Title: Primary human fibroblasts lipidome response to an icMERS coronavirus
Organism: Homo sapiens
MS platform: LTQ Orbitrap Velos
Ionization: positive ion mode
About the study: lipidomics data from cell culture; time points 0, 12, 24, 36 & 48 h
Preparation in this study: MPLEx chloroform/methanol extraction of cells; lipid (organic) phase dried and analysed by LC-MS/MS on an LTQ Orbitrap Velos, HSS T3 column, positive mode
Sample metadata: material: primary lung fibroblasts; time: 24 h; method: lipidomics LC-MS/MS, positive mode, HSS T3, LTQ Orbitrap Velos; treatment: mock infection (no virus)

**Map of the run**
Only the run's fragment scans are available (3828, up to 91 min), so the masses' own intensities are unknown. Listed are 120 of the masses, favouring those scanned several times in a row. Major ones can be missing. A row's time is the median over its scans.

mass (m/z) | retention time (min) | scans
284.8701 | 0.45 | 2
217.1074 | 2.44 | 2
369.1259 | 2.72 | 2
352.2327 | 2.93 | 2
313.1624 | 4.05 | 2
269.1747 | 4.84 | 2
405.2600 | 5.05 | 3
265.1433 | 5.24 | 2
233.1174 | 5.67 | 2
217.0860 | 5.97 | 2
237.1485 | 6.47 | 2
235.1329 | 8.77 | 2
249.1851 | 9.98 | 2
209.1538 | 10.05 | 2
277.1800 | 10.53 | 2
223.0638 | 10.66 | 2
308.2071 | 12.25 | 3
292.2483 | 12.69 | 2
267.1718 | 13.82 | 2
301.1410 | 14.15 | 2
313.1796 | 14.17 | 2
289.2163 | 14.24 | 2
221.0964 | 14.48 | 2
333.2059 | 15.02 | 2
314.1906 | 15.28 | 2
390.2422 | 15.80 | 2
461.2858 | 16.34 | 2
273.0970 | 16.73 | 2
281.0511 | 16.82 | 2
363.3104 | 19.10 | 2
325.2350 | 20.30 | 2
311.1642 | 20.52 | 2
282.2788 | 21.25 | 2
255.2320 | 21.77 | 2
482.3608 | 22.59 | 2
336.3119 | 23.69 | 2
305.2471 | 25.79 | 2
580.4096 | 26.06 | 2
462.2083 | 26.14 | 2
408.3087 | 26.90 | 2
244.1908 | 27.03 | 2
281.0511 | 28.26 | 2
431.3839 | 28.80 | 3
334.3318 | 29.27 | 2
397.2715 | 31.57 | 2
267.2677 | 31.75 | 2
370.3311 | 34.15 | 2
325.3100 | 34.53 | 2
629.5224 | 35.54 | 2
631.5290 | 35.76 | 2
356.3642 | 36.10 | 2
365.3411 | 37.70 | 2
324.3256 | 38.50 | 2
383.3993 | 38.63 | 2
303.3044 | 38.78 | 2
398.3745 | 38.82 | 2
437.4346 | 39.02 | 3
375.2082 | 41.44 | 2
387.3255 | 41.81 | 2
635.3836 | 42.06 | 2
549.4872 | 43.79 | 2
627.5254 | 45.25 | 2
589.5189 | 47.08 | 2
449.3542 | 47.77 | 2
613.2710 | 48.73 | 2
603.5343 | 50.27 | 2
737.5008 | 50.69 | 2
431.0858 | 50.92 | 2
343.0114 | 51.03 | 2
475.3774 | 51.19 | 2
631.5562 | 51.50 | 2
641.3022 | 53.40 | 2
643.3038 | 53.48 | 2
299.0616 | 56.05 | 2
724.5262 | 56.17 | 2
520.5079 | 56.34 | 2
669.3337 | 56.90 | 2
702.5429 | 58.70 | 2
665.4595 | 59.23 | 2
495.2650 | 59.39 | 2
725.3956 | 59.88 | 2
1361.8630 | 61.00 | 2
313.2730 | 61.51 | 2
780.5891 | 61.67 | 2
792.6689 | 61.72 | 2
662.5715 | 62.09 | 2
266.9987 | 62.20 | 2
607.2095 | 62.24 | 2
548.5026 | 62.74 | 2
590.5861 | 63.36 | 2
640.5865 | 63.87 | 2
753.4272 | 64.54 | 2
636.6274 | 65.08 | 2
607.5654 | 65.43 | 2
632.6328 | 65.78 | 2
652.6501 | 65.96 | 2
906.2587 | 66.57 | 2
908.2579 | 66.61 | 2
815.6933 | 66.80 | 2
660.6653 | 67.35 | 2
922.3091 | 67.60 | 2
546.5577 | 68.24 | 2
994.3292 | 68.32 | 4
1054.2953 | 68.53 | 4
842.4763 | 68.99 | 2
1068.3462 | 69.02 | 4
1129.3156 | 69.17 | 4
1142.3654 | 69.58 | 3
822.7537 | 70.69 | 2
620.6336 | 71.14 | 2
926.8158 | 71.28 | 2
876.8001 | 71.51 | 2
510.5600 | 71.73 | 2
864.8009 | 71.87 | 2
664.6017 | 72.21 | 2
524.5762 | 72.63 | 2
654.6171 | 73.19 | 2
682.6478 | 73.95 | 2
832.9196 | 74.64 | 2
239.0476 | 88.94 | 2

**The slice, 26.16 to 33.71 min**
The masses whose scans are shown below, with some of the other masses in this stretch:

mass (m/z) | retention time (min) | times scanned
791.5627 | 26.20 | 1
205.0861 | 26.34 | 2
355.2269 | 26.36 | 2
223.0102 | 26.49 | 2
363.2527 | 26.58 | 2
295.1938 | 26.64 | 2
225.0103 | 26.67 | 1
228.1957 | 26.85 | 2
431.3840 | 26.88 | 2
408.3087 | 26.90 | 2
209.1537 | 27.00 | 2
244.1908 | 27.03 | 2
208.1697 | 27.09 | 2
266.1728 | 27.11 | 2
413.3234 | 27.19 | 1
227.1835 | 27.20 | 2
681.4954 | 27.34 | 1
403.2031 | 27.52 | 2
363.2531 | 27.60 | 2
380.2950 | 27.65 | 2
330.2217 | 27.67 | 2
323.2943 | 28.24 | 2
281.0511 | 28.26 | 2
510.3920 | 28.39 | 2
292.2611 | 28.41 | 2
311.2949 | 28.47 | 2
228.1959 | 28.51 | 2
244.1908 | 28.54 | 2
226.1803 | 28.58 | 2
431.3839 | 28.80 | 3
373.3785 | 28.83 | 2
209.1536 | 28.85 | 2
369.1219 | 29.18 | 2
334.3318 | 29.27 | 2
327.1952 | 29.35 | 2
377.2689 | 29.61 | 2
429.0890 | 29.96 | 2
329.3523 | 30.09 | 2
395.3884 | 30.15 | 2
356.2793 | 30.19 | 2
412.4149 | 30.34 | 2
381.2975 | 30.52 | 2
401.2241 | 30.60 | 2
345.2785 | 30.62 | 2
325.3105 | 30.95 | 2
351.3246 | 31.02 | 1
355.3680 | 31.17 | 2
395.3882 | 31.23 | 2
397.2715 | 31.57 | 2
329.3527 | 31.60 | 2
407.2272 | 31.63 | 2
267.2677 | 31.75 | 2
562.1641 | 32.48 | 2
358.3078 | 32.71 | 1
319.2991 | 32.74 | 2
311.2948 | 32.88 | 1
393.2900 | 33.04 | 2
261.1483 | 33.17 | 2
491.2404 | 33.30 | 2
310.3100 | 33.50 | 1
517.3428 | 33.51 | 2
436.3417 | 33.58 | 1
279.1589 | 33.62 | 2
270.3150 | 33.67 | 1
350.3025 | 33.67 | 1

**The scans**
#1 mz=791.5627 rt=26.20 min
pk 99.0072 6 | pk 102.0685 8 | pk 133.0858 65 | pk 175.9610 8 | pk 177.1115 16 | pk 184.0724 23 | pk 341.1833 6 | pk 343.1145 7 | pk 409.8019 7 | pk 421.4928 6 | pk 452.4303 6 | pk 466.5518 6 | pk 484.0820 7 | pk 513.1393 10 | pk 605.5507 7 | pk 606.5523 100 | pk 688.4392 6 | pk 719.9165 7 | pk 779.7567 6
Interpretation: Fragments with one fitting formula: 133.0858 C6H13O3+, 99.0072 C4H3O3+.

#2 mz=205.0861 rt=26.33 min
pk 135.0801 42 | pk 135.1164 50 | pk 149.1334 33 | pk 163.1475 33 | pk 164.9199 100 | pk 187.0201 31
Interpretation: Composition C12H13O3+; not identified further. Possibly formed in the source.

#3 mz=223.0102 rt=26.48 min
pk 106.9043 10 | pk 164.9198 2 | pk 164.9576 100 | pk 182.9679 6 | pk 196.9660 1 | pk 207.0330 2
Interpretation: Reads as inorganic or metal-containing ion.

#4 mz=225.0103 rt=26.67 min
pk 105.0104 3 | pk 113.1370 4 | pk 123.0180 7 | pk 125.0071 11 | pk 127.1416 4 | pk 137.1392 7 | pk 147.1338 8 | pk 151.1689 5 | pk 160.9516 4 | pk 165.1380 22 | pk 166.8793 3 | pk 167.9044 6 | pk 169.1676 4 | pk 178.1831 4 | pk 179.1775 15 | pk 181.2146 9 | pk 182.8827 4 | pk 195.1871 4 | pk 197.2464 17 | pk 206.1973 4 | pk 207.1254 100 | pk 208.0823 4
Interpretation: Fragments with one fitting formula: 123.0180 C5H3N2O2+.

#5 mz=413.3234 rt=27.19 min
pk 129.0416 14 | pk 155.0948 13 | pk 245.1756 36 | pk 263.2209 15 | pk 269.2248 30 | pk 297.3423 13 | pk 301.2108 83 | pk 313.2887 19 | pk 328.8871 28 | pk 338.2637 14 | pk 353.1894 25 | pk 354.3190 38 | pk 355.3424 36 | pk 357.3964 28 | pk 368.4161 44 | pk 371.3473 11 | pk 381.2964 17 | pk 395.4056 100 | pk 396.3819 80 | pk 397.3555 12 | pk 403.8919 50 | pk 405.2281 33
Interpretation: Best ion formula, uncertain: C22H46NaO5+. Another ion of the same compound would help confirm this.

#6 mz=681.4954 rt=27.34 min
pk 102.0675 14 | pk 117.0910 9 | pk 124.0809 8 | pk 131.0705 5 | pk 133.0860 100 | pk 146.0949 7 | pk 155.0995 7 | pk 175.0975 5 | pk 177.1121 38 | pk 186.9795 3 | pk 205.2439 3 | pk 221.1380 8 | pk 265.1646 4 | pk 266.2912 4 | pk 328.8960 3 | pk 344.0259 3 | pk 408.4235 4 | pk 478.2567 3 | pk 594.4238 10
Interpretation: Fragments with one fitting formula: 133.0860 C6H13O3+, 131.0705 C6H11O3+, 117.0910 C6H13O2+.

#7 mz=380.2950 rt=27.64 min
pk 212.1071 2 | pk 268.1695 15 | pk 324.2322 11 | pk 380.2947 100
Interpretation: Ion C26H38NO+, likely [M+H]+ of C26H37NO; structure open.
Annotated peaks:
- 380.2947 C26H38NO+ precursor
- 324.2322 C22H30NO+ (loss of C4H8)
- 268.1695 C18H22NO+
- 212.1071 C14H14NO+
Chance of each structure for C26H37NO [M+H]+:
- 2-phenyl-N-(2,4,6-tritert-butylphenyl)acetamide, CC(C)(C)c1cc(C(C)(C)C)c(NC(=O)Cc2ccccc2)c(C(C)(C)C)c1 22%
- Cc1ccc(C(=O)Nc2c(C(C)(C)C)cc(C(C)(C)C)cc2C(C)(C)C)cc1 (in silico) 4%
- none of these 74%

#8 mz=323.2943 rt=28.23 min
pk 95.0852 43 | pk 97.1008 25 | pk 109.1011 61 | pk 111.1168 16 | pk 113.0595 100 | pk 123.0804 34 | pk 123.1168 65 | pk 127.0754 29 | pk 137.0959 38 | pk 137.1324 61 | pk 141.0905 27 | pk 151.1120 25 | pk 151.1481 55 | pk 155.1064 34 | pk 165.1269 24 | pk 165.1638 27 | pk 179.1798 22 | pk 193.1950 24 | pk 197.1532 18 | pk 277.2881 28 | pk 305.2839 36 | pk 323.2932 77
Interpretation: Ion C21H39O2+, likely [M+H]+ of C21H38O2; structure open.
Annotated peaks:
- 323.2932 C21H39O2+ precursor
- 305.2839 C21H37O+ (loss of H2O)
- 277.2881 C20H37+ (loss of CH2O2)
- 197.1532 C12H21O2+
- 193.1950 C14H25+
- 179.1798 C13H23+
- 165.1638 C12H21+
- 165.1269 C11H17O+
- 155.1064 C9H15O2+
- 151.1481 C11H19+
- 151.1120 C10H15O+
- 141.0905 C8H13O2+
- 137.1324 C10H17+
- 137.0959 C9H13O+
- 127.0754 C7H11O2+
- 123.1168 C9H15+
- 123.0804 C8H11O+
- 113.0595 C6H9O2+
- 111.1168 C8H15+
- 109.1011 C8H13+
- 97.1008 C7H13+
- 95.0852 C7H11+
Chance of each structure for C21H38O2 [M+H]+:
- 3-Hexadecyl-5-methylfuran-2(5H)-one, CCCCCCCCCCCCCCCCC1=CC(C)OC1=O 16%
- none of these 84%

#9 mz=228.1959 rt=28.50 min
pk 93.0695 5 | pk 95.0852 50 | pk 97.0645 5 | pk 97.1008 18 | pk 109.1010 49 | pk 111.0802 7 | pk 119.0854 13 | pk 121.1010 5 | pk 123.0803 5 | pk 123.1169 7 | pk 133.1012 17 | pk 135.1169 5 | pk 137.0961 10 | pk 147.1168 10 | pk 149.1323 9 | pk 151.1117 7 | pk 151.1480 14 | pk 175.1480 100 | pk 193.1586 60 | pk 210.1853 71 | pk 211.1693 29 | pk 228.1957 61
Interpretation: Composition C13H26NO2+; not identified further. Class: Fatty Acyls.
Annotated peaks:
- 228.1957 C13H26NO2+ precursor
- 211.1693 C13H23O2+ (loss of NH3)
- 210.1853 C13H24NO+ (loss of H2O)
- 193.1586 C13H21O+ (loss of H2O + NH3)
- 175.1480 C13H19+ (loss of 2 H2O + NH3)
- 151.1480 C11H19+ (loss of C2H7NO2)
- 151.1117 C10H15O+
- 149.1323 C11H17+
- 147.1168 C11H15+
- 135.1169 C10H15+
- 133.1012 C10H13+
- 123.1169 C9H15+
- 123.0803 C8H11O+
- 121.1010 C9H13+
- 119.0854 C9H11+
- 111.0802 C7H11O+
- 109.1010 C8H13+
- 97.1008 C7H13+
- 97.0645 C6H9O+
- 95.0852 C7H11+
- 93.0695 C7H9+

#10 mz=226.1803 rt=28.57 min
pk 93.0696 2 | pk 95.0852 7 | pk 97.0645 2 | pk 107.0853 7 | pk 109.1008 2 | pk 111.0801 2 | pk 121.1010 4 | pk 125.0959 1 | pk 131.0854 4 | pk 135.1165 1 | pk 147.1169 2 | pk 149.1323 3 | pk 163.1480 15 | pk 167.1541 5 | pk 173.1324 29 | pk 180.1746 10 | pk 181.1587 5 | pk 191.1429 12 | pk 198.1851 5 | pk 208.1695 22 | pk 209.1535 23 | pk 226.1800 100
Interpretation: Composition C13H24NO2+; not identified further.
Annotated peaks:
- 226.1800 C13H24NO2+ precursor
- 209.1535 C13H21O2+ (loss of NH3)
- 208.1695 C13H22NO+ (loss of H2O)
- 198.1851 C12H24NO+ (loss of CO)
- 191.1429 C13H19O+ (loss of H2O + NH3)
- 181.1587 C12H21O+ (loss of CH3NO)
- 180.1746 C12H22N+ (loss of CH2O2)
- 173.1324 C13H17+ (loss of 2 H2O + NH3)
- 163.1480 C12H19+ (loss of CH5NO2)
- 149.1323 C11H17+ (loss of C2H7NO2)
- 147.1169 C11H15+
- 135.1165 C10H15+ (loss of C3H9NO2)
- 131.0854 C10H11+
- 125.0959 C8H13O+
- 121.1010 C9H13+
- 111.0801 C7H11O+
- 109.1008 C8H13+
- 107.0853 C8H11+
- 97.0645 C6H9O+
- 95.0852 C7H11+
- 93.0696 C7H9+

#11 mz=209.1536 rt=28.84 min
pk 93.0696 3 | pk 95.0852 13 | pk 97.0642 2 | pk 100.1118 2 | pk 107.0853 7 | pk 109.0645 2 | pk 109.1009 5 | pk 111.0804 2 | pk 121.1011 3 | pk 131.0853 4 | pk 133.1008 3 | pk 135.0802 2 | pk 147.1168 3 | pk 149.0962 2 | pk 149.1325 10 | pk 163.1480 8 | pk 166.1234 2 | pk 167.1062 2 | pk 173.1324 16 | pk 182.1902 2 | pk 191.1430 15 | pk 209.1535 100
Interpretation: Composition C13H21O2+; not identified further.
Annotated peaks:
- 209.1535 C13H21O2+ precursor
- 191.1430 C13H19O+ (loss of H2O)
- 173.1324 C13H17+ (loss of 2 H2O)
- 167.1062 C10H15O2+ (loss of C3H6)
- 163.1480 C12H19+ (loss of CH2O2)
- 149.1325 C11H17+ (loss of C2H4O2)
- 149.0962 C10H13O+ (loss of C3H8O)
- 147.1168 C11H15+ (loss of C2H6O2)
- 135.0802 C9H11O+ (loss of C4H10O)
- 133.1008 C10H13+ (loss of C3H8O2)
- 131.0853 C10H11+
- 121.1011 C9H13+ (loss of C4H8O2)
- 111.0804 C7H11O+ (loss of C6H10O)
- 109.1009 C8H13+
- 109.0645 C7H9O+
- 107.0853 C8H11+
- 97.0642 C6H9O+
- 95.0852 C7H11+
- 93.0696 C7H9+

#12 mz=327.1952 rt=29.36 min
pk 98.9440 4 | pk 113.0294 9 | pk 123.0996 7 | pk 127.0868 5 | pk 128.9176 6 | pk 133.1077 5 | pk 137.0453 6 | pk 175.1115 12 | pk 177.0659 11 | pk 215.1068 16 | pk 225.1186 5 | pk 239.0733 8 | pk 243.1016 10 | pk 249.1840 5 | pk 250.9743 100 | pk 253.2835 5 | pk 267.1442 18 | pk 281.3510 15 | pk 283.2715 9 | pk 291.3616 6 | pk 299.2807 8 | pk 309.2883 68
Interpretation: Composition C21H27O3+; not identified further. A better scan would help confirm this. Some main peaks are unassigned, so the spectrum may be mixed.

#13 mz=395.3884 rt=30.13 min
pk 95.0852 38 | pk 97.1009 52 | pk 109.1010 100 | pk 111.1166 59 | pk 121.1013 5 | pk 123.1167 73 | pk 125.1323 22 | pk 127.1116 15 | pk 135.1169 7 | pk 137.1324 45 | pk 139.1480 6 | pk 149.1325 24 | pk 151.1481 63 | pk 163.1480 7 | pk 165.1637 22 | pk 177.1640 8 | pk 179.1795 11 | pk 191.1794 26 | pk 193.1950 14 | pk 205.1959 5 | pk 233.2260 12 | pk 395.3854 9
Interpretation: Ion C26H51O2+, likely [M+H]+ of C26H50O2; structure open.
Annotated peaks:
- 395.3854 C26H51O2+ precursor
- 205.1959 C15H25+
- 193.1950 C14H25+
- 191.1794 C14H23+
- 179.1795 C13H23+
- 177.1640 C13H21+
- 165.1637 C12H21+
- 163.1480 C12H19+
- 151.1481 C11H19+
- 149.1325 C11H17+
- 139.1480 C10H19+
- 137.1324 C10H17+
- 135.1169 C10H15+
- 127.1116 C8H15O+
- 125.1323 C9H17+
- 123.1167 C9H15+
- 121.1013 C9H13+
- 111.1166 C8H15+
- 109.1010 C8H13+
- 97.1009 C7H13+
- 95.0852 C7H11+

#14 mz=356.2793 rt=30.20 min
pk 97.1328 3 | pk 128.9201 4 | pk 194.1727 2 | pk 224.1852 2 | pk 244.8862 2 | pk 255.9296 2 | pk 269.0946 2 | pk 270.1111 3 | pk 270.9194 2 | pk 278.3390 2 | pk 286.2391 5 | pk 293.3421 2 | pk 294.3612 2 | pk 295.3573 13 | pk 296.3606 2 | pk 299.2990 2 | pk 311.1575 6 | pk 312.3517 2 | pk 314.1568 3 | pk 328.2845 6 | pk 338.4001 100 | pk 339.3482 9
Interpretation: Best ion formula, uncertain: C20H38NO4+. Some main peaks are unassigned, so the spectrum may be mixed.

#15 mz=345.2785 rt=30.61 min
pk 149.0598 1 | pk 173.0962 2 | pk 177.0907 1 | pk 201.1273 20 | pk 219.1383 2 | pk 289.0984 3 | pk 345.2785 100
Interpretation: Composition C23H37O2+; not identified further.
Annotated peaks:
- 345.2785 C23H37O2+ precursor
- 219.1383 C14H19O2+
- 201.1273 C14H17O+
- 173.0962 C12H13O+

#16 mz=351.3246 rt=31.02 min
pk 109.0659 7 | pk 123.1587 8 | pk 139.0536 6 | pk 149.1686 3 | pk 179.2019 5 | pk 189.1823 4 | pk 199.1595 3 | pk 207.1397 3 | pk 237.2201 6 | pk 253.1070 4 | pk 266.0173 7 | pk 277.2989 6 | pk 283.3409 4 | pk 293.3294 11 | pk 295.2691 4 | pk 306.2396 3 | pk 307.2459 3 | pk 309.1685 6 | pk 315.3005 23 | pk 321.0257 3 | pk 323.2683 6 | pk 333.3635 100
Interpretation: Best ion formula, uncertain: C23H43O2+. A better scan would help confirm this. Some main peaks are unassigned, so the spectrum may be mixed.

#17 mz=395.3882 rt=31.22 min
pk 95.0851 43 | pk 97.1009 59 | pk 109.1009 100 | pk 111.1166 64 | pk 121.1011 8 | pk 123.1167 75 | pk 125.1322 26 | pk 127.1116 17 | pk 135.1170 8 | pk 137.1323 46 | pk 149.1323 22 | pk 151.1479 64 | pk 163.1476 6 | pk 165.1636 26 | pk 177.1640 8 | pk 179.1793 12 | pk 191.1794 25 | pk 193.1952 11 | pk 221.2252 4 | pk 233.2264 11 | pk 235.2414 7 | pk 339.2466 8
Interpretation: Ion C26H51O2+, likely [M+H]+ of C26H50O2; structure open.
Annotated peaks:
- 235.2414 C17H31+
- 221.2252 C16H29+
- 193.1952 C14H25+
- 191.1794 C14H23+
- 179.1793 C13H23+
- 177.1640 C13H21+
- 165.1636 C12H21+
- 163.1476 C12H19+
- 151.1479 C11H19+
- 149.1323 C11H17+
- 137.1323 C10H17+
- 135.1170 C10H15+
- 127.1116 C8H15O+
- 125.1322 C9H17+
- 123.1167 C9H15+
- 121.1011 C9H13+
- 111.1166 C8H15+
- 109.1009 C8H13+
- 97.1009 C7H13+
- 95.0851 C7H11+

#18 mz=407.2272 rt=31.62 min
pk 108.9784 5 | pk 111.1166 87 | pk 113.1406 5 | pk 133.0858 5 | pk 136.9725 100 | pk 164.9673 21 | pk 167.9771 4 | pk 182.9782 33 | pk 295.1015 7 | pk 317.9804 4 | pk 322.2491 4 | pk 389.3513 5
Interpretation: Ion C20H39O4S2+, likely [M+H]+ of C20H38O4S2; structure open.
Annotated peaks:
- 295.1015 C12H23O4S2+
- 182.9782 C4H7O4S2+
- 164.9673 C4H5O3S2+
- 136.9725 C3H5O2S2+
- 111.1166 C8H15+
- 108.9784 C2H5OS2+
Chance of each structure for C20H38O4S2 [M+H]+:
- CCCCC(CC)COC(=O)CSSCC(=O)OCC(CC)CCCC 26%
- CC(C)CCCCCOC(=O)CSSCC(=O)OCCCCCC(C)C 12%
- octyl 2-[(2-octoxy-2-oxoethyl)disulfanyl]acetate, CCCCCCCCOC(=O)CSSCC(=O)OCCCCCCCC 6%
- none of these 56%

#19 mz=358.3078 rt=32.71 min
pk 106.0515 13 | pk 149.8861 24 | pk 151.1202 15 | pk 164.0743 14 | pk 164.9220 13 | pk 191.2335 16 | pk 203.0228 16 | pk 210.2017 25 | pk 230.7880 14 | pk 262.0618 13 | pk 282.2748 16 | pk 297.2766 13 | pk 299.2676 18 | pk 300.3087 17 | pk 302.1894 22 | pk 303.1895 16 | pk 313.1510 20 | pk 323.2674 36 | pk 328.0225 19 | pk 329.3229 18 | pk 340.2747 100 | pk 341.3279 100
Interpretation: Composition C22H41NNaO+; not identified further. Another ion of the same compound would help confirm this.

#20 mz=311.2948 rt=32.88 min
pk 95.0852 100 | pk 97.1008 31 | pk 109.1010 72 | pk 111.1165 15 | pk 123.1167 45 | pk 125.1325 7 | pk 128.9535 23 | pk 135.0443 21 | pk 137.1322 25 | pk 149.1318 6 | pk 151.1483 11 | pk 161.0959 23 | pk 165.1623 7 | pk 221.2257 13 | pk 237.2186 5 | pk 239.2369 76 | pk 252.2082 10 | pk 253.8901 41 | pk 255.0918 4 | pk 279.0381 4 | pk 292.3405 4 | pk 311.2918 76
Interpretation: Tentative formulas, best first: C20H39O2+ 0.80. Top candidate: [M+H]+ of C20H38O2. Under C20H39O2+: assigned ions: 239.2369 C16H31O+, 221.2257 C16H29+, 151.1483 C11H19+, 149.1318 C11H17+, 137.1322 C10H17+, 125.1325 C9H17+, 123.1167 C9H15+, 111.1165 C8H15+, 109.1010 C8H13+, 97.1008 C7H13+, 95.0852 C7H11+.

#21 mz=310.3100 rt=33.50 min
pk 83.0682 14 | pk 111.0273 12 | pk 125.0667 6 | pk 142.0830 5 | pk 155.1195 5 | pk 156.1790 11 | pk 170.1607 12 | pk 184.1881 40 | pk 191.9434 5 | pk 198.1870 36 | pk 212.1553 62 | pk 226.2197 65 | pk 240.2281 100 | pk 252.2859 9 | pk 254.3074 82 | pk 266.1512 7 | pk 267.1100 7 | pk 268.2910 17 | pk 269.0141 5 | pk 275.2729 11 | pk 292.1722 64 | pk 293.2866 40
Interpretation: Best ion formula, uncertain: C20H40NO+. Some main peaks are unassigned, so the spectrum may be mixed.

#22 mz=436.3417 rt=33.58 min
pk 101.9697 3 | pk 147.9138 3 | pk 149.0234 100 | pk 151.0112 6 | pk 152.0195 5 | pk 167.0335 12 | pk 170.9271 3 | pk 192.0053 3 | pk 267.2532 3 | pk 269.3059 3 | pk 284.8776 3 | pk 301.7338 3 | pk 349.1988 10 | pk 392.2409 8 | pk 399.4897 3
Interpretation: Best ion formula, uncertain: C26H46NO4+. A better scan would help confirm this.
Annotated peaks:
- 167.0335 C8H7O4+
- 149.0234 C8H5O3+

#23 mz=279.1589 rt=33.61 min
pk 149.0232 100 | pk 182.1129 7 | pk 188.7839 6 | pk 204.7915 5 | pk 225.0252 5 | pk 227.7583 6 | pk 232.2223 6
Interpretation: Ion C16H23O4+, likely [M+H]+ of C16H22O4; structure open. Class: Benzene and substituted derivatives.
Annotated peaks:
- 149.0232 C8H5O3+

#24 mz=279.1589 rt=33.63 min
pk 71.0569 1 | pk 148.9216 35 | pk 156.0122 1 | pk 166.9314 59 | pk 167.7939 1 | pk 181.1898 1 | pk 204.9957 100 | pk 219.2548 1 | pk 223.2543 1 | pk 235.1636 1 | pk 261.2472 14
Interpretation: Composition C16H23O4+; not identified further. A better scan would help confirm this. Some main peaks are unassigned, so the spectrum may be mixed.

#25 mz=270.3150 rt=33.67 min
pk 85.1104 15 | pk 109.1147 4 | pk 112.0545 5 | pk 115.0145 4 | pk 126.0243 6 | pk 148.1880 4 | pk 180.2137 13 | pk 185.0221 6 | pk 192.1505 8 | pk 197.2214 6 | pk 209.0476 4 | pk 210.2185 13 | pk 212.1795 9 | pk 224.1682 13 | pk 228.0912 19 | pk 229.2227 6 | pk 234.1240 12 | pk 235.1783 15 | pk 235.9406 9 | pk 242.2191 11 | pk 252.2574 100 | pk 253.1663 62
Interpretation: Best ion formula, uncertain: C18H40N+. Some main peaks are unassigned, so the spectrum may be mixed.

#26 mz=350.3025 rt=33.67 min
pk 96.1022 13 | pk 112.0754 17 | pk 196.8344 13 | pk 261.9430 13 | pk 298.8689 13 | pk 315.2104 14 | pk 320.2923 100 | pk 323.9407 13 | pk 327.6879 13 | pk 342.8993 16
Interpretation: Ion C20H41NNaO2+, likely [M+Na]+ of C20H41NO2; structure open.
Annotated peaks:
- 320.2923 C19H39NNaO+ (loss of CH2O)
- 112.0754 C6H10NO+
Chance of each structure for C20H41NO2 [M+Na]+:
- NAE 18:0, CCCCCCCCCCCCCCCCCC(=O)NCCO 46%
- none of these 54%

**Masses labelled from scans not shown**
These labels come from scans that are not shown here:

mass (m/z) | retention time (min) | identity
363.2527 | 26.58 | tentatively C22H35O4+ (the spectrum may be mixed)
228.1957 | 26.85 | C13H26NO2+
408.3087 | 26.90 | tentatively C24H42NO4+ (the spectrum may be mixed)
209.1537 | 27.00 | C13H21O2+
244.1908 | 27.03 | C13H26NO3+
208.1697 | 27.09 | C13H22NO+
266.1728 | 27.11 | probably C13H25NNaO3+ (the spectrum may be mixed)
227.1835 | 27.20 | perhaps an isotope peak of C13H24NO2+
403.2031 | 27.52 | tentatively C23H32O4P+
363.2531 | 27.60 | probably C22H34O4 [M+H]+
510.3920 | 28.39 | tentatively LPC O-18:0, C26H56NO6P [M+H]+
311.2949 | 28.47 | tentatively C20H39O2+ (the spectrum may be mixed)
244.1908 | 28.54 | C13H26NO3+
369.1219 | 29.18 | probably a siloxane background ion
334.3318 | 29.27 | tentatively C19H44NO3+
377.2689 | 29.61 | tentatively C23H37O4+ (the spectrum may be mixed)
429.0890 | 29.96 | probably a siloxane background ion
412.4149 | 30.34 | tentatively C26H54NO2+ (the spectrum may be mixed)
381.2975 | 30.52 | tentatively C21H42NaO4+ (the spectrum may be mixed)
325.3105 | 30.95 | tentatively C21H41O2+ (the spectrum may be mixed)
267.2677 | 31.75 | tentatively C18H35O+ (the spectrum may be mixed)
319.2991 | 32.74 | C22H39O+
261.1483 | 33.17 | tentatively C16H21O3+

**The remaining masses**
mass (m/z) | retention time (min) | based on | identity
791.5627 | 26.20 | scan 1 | unassigned
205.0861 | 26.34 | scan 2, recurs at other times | probably C12H13O3+ (perhaps background, or a peak's tail)
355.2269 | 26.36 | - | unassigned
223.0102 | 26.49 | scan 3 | probably an inorganic or metal-containing ion
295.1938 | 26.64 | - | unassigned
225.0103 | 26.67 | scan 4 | unassigned
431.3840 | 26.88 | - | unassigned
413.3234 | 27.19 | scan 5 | tentatively C22H46NaO5+
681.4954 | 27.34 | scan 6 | unassigned
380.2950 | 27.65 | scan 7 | probably C26H37NO [M+H]+
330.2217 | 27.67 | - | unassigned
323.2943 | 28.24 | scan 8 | probably C21H38O2 [M+H]+
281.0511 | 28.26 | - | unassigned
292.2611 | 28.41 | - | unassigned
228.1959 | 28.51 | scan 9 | C13H26NO2+
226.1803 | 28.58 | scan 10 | C13H24NO2+
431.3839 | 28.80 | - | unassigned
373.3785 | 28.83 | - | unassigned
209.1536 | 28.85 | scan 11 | C13H21O2+
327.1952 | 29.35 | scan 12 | probably C21H27O3+ (the spectrum may be mixed)
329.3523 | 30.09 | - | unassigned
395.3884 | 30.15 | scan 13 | probably C26H50O2 [M+H]+
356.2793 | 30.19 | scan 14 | tentatively C20H38NO4+ (the spectrum may be mixed)
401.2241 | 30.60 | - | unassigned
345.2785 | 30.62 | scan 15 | C23H37O2+
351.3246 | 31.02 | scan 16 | tentatively C23H43O2+ (the spectrum may be mixed)
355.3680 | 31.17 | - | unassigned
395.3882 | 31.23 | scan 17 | probably C26H50O2 [M+H]+
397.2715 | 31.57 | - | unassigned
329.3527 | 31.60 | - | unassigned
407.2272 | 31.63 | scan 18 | probably C20H38O4S2 [M+H]+
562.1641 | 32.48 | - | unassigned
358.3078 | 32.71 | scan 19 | probably C22H41NNaO+
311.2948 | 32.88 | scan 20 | unassigned
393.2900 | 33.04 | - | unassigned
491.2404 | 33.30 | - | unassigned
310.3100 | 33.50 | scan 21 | tentatively C20H40NO+ (the spectrum may be mixed)
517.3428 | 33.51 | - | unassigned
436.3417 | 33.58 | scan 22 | tentatively C26H46NO4+
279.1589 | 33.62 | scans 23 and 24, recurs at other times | probably C16H22O4 [M+H]+ (perhaps background, or a peak's tail)
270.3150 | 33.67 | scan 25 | tentatively C18H40N+ (the spectrum may be mixed)
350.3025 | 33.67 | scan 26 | probably C20H41NO2 [M+Na]+